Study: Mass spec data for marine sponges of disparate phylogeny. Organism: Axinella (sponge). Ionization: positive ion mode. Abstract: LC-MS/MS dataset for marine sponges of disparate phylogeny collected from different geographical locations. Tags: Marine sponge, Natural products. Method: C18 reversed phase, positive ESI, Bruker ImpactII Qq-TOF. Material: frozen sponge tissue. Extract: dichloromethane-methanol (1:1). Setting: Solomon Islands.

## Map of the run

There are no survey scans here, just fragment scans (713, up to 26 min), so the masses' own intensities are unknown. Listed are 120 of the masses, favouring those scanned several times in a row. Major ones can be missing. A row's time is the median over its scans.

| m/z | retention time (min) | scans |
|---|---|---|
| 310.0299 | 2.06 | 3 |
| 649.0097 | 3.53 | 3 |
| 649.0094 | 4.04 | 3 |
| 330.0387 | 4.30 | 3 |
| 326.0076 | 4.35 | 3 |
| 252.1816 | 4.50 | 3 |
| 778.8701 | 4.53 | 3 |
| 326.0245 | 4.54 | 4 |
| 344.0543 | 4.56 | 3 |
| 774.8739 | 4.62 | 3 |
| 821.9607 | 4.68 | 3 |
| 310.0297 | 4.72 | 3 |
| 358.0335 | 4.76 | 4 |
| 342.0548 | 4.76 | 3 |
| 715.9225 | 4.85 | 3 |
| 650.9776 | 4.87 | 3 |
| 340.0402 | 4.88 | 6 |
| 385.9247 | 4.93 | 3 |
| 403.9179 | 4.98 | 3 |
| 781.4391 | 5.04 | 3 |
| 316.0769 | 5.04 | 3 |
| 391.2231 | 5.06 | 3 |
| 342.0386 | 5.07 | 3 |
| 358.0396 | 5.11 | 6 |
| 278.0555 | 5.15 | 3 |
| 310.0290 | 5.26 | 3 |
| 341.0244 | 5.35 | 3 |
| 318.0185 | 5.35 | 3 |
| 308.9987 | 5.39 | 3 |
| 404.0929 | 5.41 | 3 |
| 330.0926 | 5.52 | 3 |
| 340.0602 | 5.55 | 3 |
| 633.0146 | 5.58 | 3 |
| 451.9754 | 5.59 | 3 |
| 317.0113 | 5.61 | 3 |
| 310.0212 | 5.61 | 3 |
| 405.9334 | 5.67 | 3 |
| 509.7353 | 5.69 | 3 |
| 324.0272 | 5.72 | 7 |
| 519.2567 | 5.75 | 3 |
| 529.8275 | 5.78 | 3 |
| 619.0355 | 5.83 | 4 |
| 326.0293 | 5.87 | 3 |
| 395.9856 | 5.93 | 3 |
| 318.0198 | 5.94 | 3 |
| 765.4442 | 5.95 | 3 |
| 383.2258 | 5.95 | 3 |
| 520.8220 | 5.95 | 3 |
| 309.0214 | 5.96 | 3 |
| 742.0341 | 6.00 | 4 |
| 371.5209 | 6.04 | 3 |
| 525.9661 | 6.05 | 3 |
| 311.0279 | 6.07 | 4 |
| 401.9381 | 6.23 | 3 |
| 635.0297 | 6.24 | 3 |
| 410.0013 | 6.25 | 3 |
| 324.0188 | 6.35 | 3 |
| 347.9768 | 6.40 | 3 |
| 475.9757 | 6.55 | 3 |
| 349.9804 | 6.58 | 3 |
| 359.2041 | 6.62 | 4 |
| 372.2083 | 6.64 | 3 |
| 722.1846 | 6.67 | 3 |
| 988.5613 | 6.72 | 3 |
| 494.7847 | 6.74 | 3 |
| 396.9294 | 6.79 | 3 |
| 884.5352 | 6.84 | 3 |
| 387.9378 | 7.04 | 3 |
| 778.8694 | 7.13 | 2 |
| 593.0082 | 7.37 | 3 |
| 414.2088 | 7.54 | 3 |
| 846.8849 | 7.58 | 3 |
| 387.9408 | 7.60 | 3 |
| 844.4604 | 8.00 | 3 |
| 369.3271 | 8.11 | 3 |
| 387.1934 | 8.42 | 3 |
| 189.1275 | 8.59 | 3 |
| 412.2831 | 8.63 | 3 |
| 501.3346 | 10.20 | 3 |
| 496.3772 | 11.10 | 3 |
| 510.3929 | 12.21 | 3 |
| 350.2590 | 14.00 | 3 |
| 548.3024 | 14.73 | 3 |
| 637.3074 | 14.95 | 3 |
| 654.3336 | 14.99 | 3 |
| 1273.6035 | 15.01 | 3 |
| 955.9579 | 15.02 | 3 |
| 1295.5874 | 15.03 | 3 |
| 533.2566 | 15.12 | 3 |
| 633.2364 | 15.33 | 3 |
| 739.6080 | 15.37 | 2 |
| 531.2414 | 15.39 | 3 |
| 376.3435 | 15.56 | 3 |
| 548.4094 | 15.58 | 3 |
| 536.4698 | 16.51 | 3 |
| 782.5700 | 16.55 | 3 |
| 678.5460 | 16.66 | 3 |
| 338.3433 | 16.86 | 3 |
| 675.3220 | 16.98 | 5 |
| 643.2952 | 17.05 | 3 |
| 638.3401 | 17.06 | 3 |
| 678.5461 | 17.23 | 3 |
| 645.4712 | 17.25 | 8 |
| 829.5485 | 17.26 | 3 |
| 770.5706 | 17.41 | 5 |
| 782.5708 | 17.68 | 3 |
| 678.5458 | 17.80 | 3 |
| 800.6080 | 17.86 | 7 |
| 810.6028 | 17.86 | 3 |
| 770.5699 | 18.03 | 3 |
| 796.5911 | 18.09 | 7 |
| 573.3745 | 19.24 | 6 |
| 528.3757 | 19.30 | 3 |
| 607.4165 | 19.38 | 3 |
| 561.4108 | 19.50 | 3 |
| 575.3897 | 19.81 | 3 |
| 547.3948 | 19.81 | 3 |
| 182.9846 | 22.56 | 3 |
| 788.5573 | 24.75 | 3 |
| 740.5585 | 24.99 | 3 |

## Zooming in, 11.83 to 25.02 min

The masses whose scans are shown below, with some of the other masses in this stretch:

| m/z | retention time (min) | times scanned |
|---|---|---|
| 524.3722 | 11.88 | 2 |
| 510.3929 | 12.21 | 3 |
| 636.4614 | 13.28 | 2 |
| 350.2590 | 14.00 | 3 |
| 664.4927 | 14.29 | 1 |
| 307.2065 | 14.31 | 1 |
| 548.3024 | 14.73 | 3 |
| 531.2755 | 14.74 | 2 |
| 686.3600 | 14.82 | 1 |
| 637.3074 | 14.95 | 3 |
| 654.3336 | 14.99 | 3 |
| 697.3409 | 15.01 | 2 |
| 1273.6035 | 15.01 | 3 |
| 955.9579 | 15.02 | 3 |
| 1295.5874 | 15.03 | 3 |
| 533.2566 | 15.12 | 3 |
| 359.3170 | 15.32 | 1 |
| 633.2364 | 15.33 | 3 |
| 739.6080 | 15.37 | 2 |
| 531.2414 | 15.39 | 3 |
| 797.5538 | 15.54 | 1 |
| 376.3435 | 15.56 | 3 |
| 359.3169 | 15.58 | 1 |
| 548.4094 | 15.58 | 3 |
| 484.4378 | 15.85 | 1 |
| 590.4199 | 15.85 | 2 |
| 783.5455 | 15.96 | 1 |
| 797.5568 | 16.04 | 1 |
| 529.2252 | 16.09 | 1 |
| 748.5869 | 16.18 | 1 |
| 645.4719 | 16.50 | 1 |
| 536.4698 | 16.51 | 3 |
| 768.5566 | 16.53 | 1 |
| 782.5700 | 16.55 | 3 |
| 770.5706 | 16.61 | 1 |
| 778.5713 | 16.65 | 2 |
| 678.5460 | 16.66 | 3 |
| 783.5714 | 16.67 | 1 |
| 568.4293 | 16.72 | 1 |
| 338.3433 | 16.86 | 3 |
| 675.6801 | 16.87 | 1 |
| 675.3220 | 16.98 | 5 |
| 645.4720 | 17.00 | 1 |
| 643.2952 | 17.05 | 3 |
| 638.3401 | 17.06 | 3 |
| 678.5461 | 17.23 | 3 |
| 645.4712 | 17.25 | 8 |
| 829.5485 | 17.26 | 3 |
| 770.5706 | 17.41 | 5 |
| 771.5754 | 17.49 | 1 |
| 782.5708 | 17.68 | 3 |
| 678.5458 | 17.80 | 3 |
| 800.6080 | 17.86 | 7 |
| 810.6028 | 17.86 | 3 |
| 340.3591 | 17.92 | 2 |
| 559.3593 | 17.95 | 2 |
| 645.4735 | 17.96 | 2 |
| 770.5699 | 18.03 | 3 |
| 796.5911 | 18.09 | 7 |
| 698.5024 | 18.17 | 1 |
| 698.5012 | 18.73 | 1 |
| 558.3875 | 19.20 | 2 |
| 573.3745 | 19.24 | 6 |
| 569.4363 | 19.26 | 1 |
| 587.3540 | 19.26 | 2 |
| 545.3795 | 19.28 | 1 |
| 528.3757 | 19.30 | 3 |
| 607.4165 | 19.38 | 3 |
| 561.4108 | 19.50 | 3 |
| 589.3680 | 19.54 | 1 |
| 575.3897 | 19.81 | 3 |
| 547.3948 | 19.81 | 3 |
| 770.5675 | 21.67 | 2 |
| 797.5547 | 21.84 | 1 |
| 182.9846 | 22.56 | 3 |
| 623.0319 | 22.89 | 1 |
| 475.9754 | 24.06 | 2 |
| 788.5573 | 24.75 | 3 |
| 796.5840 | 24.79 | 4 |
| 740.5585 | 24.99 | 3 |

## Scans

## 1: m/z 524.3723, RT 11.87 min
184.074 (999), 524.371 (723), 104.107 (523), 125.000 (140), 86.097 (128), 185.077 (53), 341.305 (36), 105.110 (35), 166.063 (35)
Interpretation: Fragments are those of a lysophosphatidylcholine. Mass fits LPC 18:0, C26H54NO7P, as [M+H]+.
Peak formulas, by exact mass: 86.097 = C5H12N+ | 104.107 = C5H14NO+ | 125.000 = C2H6O4P+ | 184.074 = C5H15NO4P+ | 524.371 = C26H55NO7P+ precursor

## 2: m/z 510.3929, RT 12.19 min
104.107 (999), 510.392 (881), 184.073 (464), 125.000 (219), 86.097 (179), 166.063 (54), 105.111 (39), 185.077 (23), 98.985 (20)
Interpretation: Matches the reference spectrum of LPC O-18:0: C26H56NO6P, ion [M+H]+. Class: ether lysophosphatidylcholine.
Peak formulas, by exact mass: 86.097 = C5H12N+ | 98.985 = H4O4P+ | 104.107 = C5H14NO+ | 125.000 = C2H6O4P+ | 166.063 = C5H13NO3P+ | 184.073 = C5H15NO4P+ | 510.392 = C26H57NO6P+ precursor

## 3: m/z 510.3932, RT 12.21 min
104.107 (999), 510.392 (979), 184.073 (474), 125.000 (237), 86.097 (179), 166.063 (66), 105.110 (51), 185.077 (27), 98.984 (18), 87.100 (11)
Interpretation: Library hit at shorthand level: LPC O-18:0 | C26H56NO6P | [M+H]+. The spectrum gives chain length, not branching or attachment site. Belongs to ether lysophosphatidylcholine.
Peak formulas, by exact mass: 86.097 = C5H12N+ | 98.984 = H4O4P+ | 104.107 = C5H14NO+ | 125.000 = C2H6O4P+ | 166.063 = C5H13NO3P+ | 184.073 = C5H15NO4P+ | 510.392 = C26H57NO6P+ precursor

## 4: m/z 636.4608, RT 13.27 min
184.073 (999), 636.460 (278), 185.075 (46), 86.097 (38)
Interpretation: [M+H]+ of PC 25:0, C33H66NO8P.
Peak formulas, by exact mass: 184.073 = C5H15NO4P+ | 636.460 = C33H67NO8P+ precursor

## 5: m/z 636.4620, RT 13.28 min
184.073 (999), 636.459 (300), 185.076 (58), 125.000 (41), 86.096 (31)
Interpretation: [M+H]+ of PC 25:0, C33H66NO8P.
Peak formulas, by exact mass: 125.000 = C2H6O4P+ | 184.073 = C5H15NO4P+ | 636.459 = C33H67NO8P+ precursor

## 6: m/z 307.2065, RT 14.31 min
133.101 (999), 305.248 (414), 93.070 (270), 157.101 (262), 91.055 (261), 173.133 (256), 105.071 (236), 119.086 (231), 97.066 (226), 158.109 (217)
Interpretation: Ion formula C22H27O+; adduct and structure open.
Peak formulas, by exact mass: 91.055 = C7H7+ | 93.070 = C7H9+ | 97.066 = C6H9O+ | 105.071 = C8H9+ | 119.086 = C9H11+ | 133.101 = C10H13+ | 157.101 = C12H13+ | 173.133 = C13H17+

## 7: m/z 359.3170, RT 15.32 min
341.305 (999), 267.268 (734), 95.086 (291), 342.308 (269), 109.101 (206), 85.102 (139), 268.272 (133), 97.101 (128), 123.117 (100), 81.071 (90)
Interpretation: Tentative: MG 18:0 (C21H42O4, [M+H]+). The spectrum gives chain length, not branching or attachment site. Class: monoacylglycerol.
Peak formulas, by exact mass: 81.071 = C6H9+ | 85.102 = C6H13+ | 95.086 = C7H11+ | 97.101 = C7H13+ | 109.101 = C8H13+ | 123.117 = C9H15+ | 267.268 = C18H35O+ | 341.305 = C21H41O3+

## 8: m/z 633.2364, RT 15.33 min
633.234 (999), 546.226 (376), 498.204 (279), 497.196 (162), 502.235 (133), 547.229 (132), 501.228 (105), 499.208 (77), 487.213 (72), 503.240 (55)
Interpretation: Tentative formulas, best first: C35H37O11+, score 0.13.

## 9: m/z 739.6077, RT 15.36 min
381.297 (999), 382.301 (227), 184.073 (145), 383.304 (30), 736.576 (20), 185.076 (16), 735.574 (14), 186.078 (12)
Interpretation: Elutes with scan 7, and together they fit one molecule, C21H42O4, as [M+H]+ there and [2M+Na]+ here. The ion is then C42H84NaO8+.

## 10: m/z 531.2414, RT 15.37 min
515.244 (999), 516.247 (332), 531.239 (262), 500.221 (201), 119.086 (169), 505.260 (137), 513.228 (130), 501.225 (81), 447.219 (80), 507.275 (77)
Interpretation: Precursor loses H2O to 513.228. Small ions: 119.086 C9H11+.

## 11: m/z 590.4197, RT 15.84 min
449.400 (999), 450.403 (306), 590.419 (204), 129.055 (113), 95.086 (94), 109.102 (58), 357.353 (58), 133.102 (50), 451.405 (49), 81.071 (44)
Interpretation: Ion formula C31H61NO7P+; adduct and structure open. Class: Glycerophospholipids.
Peak formulas, by exact mass: 81.071 = C6H9+ | 95.086 = C7H11+ | 109.102 = C8H13+ | 129.055 = C6H9O3+ | 133.102 = C10H13+ | 357.353 = C26H45+ | 449.400 = C29H53O3+ | 590.419 = C31H61NO7P+ precursor

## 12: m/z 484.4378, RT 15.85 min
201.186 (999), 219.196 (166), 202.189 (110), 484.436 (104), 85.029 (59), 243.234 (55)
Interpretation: Tentative composition C29H58NO4+.
Peak formulas, by exact mass: 85.029 = C4H5O2+ | 201.186 = C12H25O2+ | 219.196 = C12H27O3+ | 243.234 = C15H31O2+ | 484.436 = C29H58NO4+ precursor

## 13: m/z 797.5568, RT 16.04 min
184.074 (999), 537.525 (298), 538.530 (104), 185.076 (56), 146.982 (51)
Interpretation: Tentatively the lipid PC 36:5;O (C44H78NO9P, [M+H]+). The selected precursor is its M+1 isotope peak.

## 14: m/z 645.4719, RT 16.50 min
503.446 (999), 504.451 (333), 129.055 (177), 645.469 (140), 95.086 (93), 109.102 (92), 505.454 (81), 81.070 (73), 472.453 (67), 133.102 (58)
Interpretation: Tentative composition C37H66NaO7+.
Peak formulas, by exact mass: 81.070 = C6H9+ | 95.086 = C7H11+ | 109.102 = C8H13+ | 129.055 = C6H9O3+ | 133.102 = C10H13+ | 645.469 = C37H66NaO7+ precursor

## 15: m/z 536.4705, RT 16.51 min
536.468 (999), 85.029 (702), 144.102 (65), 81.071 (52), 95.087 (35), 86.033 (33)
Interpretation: Ion formula C33H62NO4+; adduct and structure open. Class: Fatty Acyls.
Peak formulas, by exact mass: 81.071 = C6H9+ | 85.029 = C4H5O2+ | 95.087 = C7H11+ | 144.102 = C7H14NO2+ | 536.468 = C33H62NO4+ precursor

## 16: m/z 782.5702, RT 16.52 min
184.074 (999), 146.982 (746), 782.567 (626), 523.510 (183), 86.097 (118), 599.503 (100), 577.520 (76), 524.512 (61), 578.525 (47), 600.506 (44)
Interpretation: Ion formula C42H82NNaO8P+; adduct and structure open. Class: Glycerophospholipids.
Peak formulas, by exact mass: 86.097 = C5H12N+ | 146.982 = C2H5NaO4P+ | 523.510 = C34H67O3+ | 782.567 = C42H82NNaO8P+ precursor

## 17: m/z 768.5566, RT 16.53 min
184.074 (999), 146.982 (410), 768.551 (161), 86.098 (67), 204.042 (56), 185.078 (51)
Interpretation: Tentative composition C43H79NO8P+.
Peak formulas, by exact mass: 86.098 = C5H12N+ | 184.074 = C5H15NO4P+ | 204.042 = C7H11NO4P+ | 768.551 = C43H79NO8P+ precursor

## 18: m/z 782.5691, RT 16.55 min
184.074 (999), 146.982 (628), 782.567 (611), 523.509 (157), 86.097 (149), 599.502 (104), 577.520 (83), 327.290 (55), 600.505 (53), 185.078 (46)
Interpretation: Ion formula C42H82NNaO8P+; adduct and structure open. Class: Glycerophospholipids.
Peak formulas, by exact mass: 86.097 = C5H12N+ | 146.982 = C2H5NaO4P+ | 327.290 = C20H39O3+ | 523.509 = C34H67O3+ | 600.505 = C33H72NNaO4P+ | 782.567 = C42H82NNaO8P+ precursor

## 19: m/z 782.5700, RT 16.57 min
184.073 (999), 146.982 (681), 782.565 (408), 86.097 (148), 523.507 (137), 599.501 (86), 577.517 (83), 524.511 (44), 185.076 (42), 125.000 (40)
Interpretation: Ion formula C42H82NNaO8P+; adduct and structure open. Class: Glycerophospholipids.
Peak formulas, by exact mass: 86.097 = C5H12N+ | 146.982 = C2H5NaO4P+ | 523.507 = C34H67O3+ | 782.565 = C42H82NNaO8P+ precursor

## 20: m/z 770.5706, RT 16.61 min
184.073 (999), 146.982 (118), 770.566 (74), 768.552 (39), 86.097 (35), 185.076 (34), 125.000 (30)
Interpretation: Likely formula C43H80NO8P ([M+H]+, ion C43H81NO8P+). Class: Glycerophospholipids.
Peak formulas, by exact mass: 184.073 = C5H15NO4P+ | 770.566 = C43H81NO8P+ precursor

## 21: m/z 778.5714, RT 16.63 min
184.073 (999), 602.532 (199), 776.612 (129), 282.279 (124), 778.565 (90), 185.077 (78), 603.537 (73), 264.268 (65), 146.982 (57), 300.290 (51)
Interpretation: Ion formula C43H82NNaO7P+; adduct and structure open. Class: Glycerophospholipids. This ion alone may not settle the call.
Peak formulas, by exact mass: 146.982 = C2H5NaO4P+ | 282.279 = C18H36NO+ | 300.290 = C18H38NO2+ | 778.565 = C43H82NNaO7P+ precursor

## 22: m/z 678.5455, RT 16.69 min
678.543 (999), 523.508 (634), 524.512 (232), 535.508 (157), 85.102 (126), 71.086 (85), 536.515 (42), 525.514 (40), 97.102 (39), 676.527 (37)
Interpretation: Small ions: 97.102 C7H13+, 85.102 C6H13+, 71.086 C5H11+. Tentative formulas, best first: C37H77NO7P+, score 0.48; C44H72NO4+, score 0.13.

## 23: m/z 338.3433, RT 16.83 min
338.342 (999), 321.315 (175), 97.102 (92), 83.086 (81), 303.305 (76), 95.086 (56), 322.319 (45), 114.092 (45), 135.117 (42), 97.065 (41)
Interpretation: Ion formula C22H44NO+; adduct and structure open. Class: Fatty Acyls.
Peak formulas, by exact mass: 83.086 = C6H11+ | 95.086 = C7H11+ | 97.065 = C6H9O+ | 97.102 = C7H13+ | 114.092 = C6H12NO+ | 135.117 = C10H15+ | 303.305 = C22H39+ | 321.315 = C22H41O+ | 338.342 = C22H44NO+ precursor

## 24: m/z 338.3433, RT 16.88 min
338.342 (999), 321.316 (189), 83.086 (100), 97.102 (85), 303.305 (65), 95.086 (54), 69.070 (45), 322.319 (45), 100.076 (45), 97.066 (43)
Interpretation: Ion formula C22H44NO+; adduct and structure open. Class: Fatty Acyls.
Peak formulas, by exact mass: 69.070 = C5H9+ | 83.086 = C6H11+ | 95.086 = C7H11+ | 97.066 = C6H9O+ | 97.102 = C7H13+ | 100.076 = C5H10NO+ | 303.305 = C22H39+ | 321.316 = C22H41O+ | 338.342 = C22H44NO+ precursor

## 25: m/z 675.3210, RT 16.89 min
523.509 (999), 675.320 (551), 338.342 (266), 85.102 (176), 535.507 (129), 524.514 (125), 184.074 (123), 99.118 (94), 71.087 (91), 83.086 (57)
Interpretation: Small ions: 99.118 C7H15+, 85.102 C6H13+, 83.086 C6H11+, 71.087 C5H11+.

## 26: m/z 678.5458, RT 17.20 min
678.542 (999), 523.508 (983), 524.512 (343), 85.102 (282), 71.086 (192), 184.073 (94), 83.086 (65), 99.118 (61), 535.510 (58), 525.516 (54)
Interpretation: Level 4: C37H76NO7P | [M+H]+.
Peak formulas, by exact mass: 71.086 = C5H11+ | 83.086 = C6H11+ | 85.102 = C6H13+ | 99.118 = C7H15+ | 184.073 = C5H15NO4P+ | 523.508 = C34H67O3+ | 535.510 = C35H67O3+ | 678.542 = C37H77NO7P+ precursor

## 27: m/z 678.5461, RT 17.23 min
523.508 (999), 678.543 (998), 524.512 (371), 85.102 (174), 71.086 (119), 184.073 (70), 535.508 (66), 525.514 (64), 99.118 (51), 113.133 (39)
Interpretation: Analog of PC 30:0; mass difference -27.9949, -CO. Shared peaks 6, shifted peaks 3. Likely C37H76NO7P, observed as [M+H]+. The link is tentative.
Peak formulas, by exact mass: 184.073 = C5H15NO4P+ | 523.508 = C34H67O3+ | 678.543 = C37H77NO7P+ precursor

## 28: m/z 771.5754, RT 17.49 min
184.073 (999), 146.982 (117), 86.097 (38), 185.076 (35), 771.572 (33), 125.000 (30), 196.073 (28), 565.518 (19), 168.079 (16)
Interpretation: Tentative composition C43H81NO8P+.

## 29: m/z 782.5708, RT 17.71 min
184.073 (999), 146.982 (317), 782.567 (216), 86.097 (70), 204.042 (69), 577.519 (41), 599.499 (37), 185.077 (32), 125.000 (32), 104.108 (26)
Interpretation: Ion formula C42H82NNaO8P+; adduct and structure open. Class: Glycerophospholipids.
Peak formulas, by exact mass: 86.097 = C5H12N+ | 146.982 = C2H5NaO4P+ | 782.567 = C42H82NNaO8P+ precursor

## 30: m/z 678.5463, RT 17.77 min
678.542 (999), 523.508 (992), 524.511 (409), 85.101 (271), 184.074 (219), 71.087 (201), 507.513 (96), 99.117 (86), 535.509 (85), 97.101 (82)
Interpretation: Small ions: 99.117 C7H15+, 97.101 C7H13+, 85.101 C6H13+, 71.087 C5H11+. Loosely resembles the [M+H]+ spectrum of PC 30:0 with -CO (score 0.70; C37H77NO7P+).

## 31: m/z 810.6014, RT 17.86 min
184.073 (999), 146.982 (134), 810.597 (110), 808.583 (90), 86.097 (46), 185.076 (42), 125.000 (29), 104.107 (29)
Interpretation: Likely formula C46H84NO8P ([M+H]+, ion C46H85NO8P+). Class: Glycerophospholipids.
Peak formulas, by exact mass: 86.097 = C5H12N+ | 184.073 = C5H15NO4P+ | 810.597 = C46H85NO8P+ precursor

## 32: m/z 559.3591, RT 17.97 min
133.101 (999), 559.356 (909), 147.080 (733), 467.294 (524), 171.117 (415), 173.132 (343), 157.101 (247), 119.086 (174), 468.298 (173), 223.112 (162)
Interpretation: Tentative composition C40H47O2+.
Peak formulas, by exact mass: 119.086 = C9H11+ | 133.101 = C10H13+ | 147.080 = C10H11O+ | 157.101 = C12H13+ | 171.117 = C13H15+ | 173.132 = C13H17+ | 223.112 = C16H15O+ | 467.294 = C33H39O2+ | 559.356 = C40H47O2+ precursor

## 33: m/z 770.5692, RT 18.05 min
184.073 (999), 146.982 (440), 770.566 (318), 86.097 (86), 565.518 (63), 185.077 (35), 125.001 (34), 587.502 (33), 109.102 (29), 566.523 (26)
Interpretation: Tentative composition C41H82NNaO8P+. Class: Glycerophospholipids. This ion alone may not settle the call.
Peak formulas, by exact mass: 86.097 = C5H12N+ | 146.982 = C2H5NaO4P+ | 770.566 = C41H82NNaO8P+ precursor

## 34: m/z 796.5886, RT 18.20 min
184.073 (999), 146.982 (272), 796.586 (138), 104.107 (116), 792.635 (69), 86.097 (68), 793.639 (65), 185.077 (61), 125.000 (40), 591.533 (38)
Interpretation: Tentative composition C45H83NO8P+.
Peak formulas, by exact mass: 86.097 = C5H12N+ | 104.107 = C5H14NO+ | 125.000 = C2H6O4P+ | 184.073 = C5H15NO4P+ | 796.586 = C45H83NO8P+ precursor

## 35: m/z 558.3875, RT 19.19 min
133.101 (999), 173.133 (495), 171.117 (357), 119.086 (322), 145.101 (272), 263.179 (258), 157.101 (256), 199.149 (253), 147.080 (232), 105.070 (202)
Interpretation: Small ions: 145.101 C11H13+, 133.101 C10H13+, 105.070 C8H9+.

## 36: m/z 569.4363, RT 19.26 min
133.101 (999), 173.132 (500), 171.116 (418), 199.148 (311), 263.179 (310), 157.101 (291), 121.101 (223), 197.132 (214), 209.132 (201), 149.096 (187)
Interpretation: Formula C40H56O2, ion [M+H]+. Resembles Zeaxanthin (CC(C=CC=C(C)C=CC1=C(C)CC(O)CC1(C)C)=CC=CC=C(C)C=CC=C(C)C=CC1=C(C)CC(O)CC1(C)C) but not peak for peak; possibly an isomer. (Lipids and lipid-like molecules > Prenol lipids).
Peak formulas, by exact mass: 121.101 = C9H13+ | 133.101 = C10H13+ | 157.101 = C12H13+ | 171.116 = C13H15+ | 173.132 = C13H17+ | 197.132 = C15H17+ | 199.148 = C15H19+ | 209.132 = C16H17+

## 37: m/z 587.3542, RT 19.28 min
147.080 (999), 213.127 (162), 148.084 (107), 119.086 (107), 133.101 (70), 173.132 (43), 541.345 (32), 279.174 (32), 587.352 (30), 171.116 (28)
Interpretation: Small ions: 119.086 C9H11+. Tentative formulas, best first: C29H51N2O10+, score 0.38.

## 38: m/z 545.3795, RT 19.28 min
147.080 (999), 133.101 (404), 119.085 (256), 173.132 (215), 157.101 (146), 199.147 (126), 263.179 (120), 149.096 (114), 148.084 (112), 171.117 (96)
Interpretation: Small ions: 171.117 C13H15+. Tentative formulas, best first: C40H49O+, score 0.34; C28H53N2O8+, score 0.16.

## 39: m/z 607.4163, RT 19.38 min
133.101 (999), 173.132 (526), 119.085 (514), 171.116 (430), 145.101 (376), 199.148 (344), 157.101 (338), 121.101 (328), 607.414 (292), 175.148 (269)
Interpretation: Tentative composition C42H55O3+.
Peak formulas, by exact mass: 119.085 = C9H11+ | 121.101 = C9H13+ | 133.101 = C10H13+ | 145.101 = C11H13+ | 157.101 = C12H13+ | 171.116 = C13H15+ | 173.132 = C13H17+ | 175.148 = C13H19+ | 199.148 = C15H19+ | 607.414 = C42H55O3+ precursor

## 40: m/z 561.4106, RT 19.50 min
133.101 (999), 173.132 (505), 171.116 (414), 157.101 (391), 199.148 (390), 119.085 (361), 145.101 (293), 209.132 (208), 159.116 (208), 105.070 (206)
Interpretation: Tentative composition C41H53O+. Class: Prenol lipids.
Peak formulas, by exact mass: 105.070 = C8H9+ | 119.085 = C9H11+ | 133.101 = C10H13+ | 145.101 = C11H13+ | 157.101 = C12H13+ | 159.116 = C12H15+ | 171.116 = C13H15+ | 173.132 = C13H17+ | 199.148 = C15H19+ | 209.132 = C16H17+

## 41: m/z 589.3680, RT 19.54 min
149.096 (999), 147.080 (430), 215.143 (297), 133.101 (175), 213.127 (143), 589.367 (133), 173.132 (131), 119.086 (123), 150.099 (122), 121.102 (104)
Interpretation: Small ions: 121.102 C9H13+, 119.086 C9H11+. Tentative formulas, best first: C41H49O3+, score 0.33; C29H53N2O10+, score 0.10.

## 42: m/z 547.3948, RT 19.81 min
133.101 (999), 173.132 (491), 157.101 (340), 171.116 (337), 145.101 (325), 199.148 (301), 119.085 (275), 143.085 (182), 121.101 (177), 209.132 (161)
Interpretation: Tentative composition C40H51O+. Class: Prenol lipids.
Peak formulas, by exact mass: 119.085 = C9H11+ | 121.101 = C9H13+ | 133.101 = C10H13+ | 143.085 = C11H11+ | 145.101 = C11H13+ | 157.101 = C12H13+ | 171.116 = C13H15+ | 173.132 = C13H17+ | 199.148 = C15H19+ | 209.132 = C16H17+

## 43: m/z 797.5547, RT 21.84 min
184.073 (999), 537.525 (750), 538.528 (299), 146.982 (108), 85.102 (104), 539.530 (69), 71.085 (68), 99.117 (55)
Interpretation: Small ions: 99.117 C7H15+, 85.102 C6H13+, 71.085 C5H11+.

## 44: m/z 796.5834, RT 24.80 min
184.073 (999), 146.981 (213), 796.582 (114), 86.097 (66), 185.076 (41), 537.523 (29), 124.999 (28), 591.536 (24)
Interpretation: Likely formula C45H82NO8P ([M+H]+, ion C45H83NO8P+). Class: Glycerophospholipids. A better scan would help confirm this.
Peak formulas, by exact mass: 86.097 = C5H12N+ | 184.073 = C5H15NO4P+ | 796.582 = C45H83NO8P+ precursor

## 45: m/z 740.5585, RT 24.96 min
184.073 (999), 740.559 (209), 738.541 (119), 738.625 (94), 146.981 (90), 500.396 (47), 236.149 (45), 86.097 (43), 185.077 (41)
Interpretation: Tentative composition C42H79NO7P+. This ion alone may not settle the call.
Peak formulas, by exact mass: 86.097 = C5H12N+ | 184.073 = C5H15NO4P+ | 740.559 = C42H79NO7P+ precursor

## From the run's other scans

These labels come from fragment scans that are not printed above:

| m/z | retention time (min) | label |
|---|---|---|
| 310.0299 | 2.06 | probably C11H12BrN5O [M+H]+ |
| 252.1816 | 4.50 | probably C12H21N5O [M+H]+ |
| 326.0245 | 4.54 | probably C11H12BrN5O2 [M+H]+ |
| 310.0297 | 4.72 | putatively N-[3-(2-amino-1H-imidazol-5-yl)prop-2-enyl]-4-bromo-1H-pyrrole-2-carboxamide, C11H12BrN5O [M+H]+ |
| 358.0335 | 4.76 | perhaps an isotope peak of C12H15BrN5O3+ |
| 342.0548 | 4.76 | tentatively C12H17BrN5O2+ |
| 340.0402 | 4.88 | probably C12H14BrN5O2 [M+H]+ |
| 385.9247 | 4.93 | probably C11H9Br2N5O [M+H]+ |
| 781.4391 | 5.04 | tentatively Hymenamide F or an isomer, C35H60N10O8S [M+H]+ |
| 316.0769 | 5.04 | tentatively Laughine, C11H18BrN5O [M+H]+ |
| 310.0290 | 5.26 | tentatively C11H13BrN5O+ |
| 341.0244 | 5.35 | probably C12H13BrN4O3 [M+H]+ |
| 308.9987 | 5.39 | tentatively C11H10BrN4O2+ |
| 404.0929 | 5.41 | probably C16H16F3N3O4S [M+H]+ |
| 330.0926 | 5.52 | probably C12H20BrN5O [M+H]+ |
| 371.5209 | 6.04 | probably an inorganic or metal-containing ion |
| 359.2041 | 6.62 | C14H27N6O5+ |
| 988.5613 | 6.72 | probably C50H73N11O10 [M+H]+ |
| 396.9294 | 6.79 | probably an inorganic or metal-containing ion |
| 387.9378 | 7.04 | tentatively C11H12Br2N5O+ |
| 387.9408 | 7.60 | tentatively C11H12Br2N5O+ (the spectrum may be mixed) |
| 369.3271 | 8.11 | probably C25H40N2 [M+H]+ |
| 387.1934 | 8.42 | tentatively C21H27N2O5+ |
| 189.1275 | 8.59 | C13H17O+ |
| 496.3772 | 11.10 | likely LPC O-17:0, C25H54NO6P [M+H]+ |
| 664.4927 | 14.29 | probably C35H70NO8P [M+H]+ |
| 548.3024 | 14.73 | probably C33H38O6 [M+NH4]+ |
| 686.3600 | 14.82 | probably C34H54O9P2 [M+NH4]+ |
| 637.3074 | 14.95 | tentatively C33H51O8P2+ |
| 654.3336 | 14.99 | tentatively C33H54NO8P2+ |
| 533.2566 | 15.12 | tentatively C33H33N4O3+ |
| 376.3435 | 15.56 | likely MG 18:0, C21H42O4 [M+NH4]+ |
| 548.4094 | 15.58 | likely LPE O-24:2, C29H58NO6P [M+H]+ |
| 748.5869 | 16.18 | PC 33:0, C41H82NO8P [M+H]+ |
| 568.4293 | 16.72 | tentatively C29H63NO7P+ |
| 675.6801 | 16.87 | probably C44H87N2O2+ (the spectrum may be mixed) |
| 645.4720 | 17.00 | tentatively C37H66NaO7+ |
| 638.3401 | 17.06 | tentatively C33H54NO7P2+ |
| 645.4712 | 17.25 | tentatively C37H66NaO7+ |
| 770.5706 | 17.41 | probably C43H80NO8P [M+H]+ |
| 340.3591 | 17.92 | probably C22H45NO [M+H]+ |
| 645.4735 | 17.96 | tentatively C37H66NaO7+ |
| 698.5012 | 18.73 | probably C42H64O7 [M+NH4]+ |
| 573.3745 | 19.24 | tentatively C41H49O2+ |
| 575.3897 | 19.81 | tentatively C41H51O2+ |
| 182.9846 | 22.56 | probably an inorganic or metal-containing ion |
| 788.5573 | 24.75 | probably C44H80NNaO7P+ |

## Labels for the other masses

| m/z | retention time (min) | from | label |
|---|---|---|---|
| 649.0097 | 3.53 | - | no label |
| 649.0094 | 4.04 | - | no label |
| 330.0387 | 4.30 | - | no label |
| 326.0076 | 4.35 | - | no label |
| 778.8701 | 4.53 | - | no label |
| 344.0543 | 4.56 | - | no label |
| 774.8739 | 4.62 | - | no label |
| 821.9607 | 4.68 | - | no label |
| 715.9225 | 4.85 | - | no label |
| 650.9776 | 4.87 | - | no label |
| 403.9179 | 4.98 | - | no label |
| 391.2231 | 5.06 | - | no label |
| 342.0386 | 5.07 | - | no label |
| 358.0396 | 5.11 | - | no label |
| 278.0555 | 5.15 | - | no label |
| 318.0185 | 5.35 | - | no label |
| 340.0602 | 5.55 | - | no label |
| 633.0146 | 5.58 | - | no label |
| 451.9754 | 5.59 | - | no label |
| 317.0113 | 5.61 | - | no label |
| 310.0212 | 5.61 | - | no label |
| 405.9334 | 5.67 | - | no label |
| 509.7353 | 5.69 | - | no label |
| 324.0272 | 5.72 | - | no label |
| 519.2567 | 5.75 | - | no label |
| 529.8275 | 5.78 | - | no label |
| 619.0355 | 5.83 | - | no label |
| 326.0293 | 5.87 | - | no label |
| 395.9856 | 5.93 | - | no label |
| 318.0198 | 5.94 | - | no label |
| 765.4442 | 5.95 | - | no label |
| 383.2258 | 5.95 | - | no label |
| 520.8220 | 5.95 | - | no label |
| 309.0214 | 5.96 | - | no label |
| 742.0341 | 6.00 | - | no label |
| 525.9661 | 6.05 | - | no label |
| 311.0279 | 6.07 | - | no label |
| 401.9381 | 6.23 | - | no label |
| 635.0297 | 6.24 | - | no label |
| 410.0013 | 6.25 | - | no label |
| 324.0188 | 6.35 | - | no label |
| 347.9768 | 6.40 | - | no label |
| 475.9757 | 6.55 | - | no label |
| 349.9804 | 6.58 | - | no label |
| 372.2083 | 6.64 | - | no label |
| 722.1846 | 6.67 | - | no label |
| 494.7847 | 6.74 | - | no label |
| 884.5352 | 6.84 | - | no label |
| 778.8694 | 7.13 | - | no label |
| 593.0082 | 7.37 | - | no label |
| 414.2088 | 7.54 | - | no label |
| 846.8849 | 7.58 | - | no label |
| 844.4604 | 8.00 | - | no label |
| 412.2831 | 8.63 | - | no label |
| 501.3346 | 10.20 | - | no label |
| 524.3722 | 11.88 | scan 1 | LPC 18:0, C26H54NO7P [M+H]+ |
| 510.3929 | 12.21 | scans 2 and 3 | putatively LPC O-18:0, C26H56NO6P [M+H]+ |
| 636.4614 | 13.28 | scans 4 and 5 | PC 25:0, C33H66NO8P [M+H]+ |
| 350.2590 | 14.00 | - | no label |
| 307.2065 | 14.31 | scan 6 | C22H27O+ |
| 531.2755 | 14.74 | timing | probably [M+H]+ of the molecule that gives 548.3024 (C33H38O6) |
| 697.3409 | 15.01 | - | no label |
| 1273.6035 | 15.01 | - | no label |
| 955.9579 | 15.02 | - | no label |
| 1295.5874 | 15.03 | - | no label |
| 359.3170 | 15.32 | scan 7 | tentatively MG 18:0 or an isomer, C21H42O4 [M+H]+ |
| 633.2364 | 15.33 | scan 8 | no label |
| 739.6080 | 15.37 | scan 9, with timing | probably [2M+Na]+ of the molecule that gives 359.3170 (tentatively MG 18:0 or an isomer) |
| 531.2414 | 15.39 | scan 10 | no label |
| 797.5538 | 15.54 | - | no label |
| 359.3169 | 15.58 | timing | probably [M+H]+ of the molecule that gives 376.3435 (likely MG 18:0) |
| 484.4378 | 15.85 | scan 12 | tentatively C29H58NO4+ |
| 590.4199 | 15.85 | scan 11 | C31H61NO7P+ |
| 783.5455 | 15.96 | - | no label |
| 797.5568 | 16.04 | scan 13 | perhaps an isotope peak of C44H79NO9P+ |
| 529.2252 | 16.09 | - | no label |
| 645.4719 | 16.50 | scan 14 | tentatively C37H66NaO7+ |
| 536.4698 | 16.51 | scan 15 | C33H62NO4+ |
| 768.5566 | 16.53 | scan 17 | tentatively C43H79NO8P+ |
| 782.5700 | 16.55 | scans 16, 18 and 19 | C42H82NNaO8P+ |
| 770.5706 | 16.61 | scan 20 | probably C43H80NO8P [M+H]+ |
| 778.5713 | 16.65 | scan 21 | probably C43H82NNaO7P+ |
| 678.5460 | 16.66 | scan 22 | no label |
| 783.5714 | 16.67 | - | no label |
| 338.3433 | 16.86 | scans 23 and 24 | C22H44NO+ |
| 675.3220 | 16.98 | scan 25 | no label |
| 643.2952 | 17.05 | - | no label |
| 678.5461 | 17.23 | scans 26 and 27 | probably C37H76NO7P [M+H]+ |
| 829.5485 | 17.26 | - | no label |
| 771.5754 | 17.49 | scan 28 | perhaps an isotope peak of C43H81NO8P+ |
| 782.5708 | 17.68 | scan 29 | C42H82NNaO8P+ |
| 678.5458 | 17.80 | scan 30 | no label |
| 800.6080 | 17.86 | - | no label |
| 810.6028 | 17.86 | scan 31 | probably C46H84NO8P [M+H]+ |
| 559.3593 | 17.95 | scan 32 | tentatively C40H47O2+ |
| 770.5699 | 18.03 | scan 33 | tentatively C41H82NNaO8P+ |
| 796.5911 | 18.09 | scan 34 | tentatively C45H83NO8P+ |
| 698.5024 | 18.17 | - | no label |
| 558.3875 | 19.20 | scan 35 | no label |
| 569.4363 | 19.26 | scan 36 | tentatively Zeaxanthin or an isomer, C40H56O2 [M+H]+ |
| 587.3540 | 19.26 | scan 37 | no label |
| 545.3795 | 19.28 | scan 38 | no label |
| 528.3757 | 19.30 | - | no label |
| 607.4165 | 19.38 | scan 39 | tentatively C42H55O3+ |
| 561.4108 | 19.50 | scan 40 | tentatively C41H53O+ |
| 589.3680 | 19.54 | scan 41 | no label |
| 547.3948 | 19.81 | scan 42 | tentatively C40H51O+ |
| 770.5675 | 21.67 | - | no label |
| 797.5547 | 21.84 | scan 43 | no label |
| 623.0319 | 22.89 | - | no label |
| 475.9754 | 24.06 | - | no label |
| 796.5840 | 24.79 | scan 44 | probably C45H82NO8P [M+H]+ |
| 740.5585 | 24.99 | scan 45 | tentatively C42H79NO7P+ |

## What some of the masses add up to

- At 14.73 min, 2 masses probably come from one molecule, C33H38O6: 548.3024 [M+NH4]+ and 531.2755 [M+H]+.
- At 15.32 min, 2 masses probably come from one molecule, tentatively MG 18:0 or an isomer (C21H42O4): 359.3170 [M+H]+ and 739.6080 [2M+Na]+.
- At 15.56 min, 2 masses probably come from one molecule, likely MG 18:0 (C21H42O4): 376.3435 [M+NH4]+ and 359.3169 [M+H]+.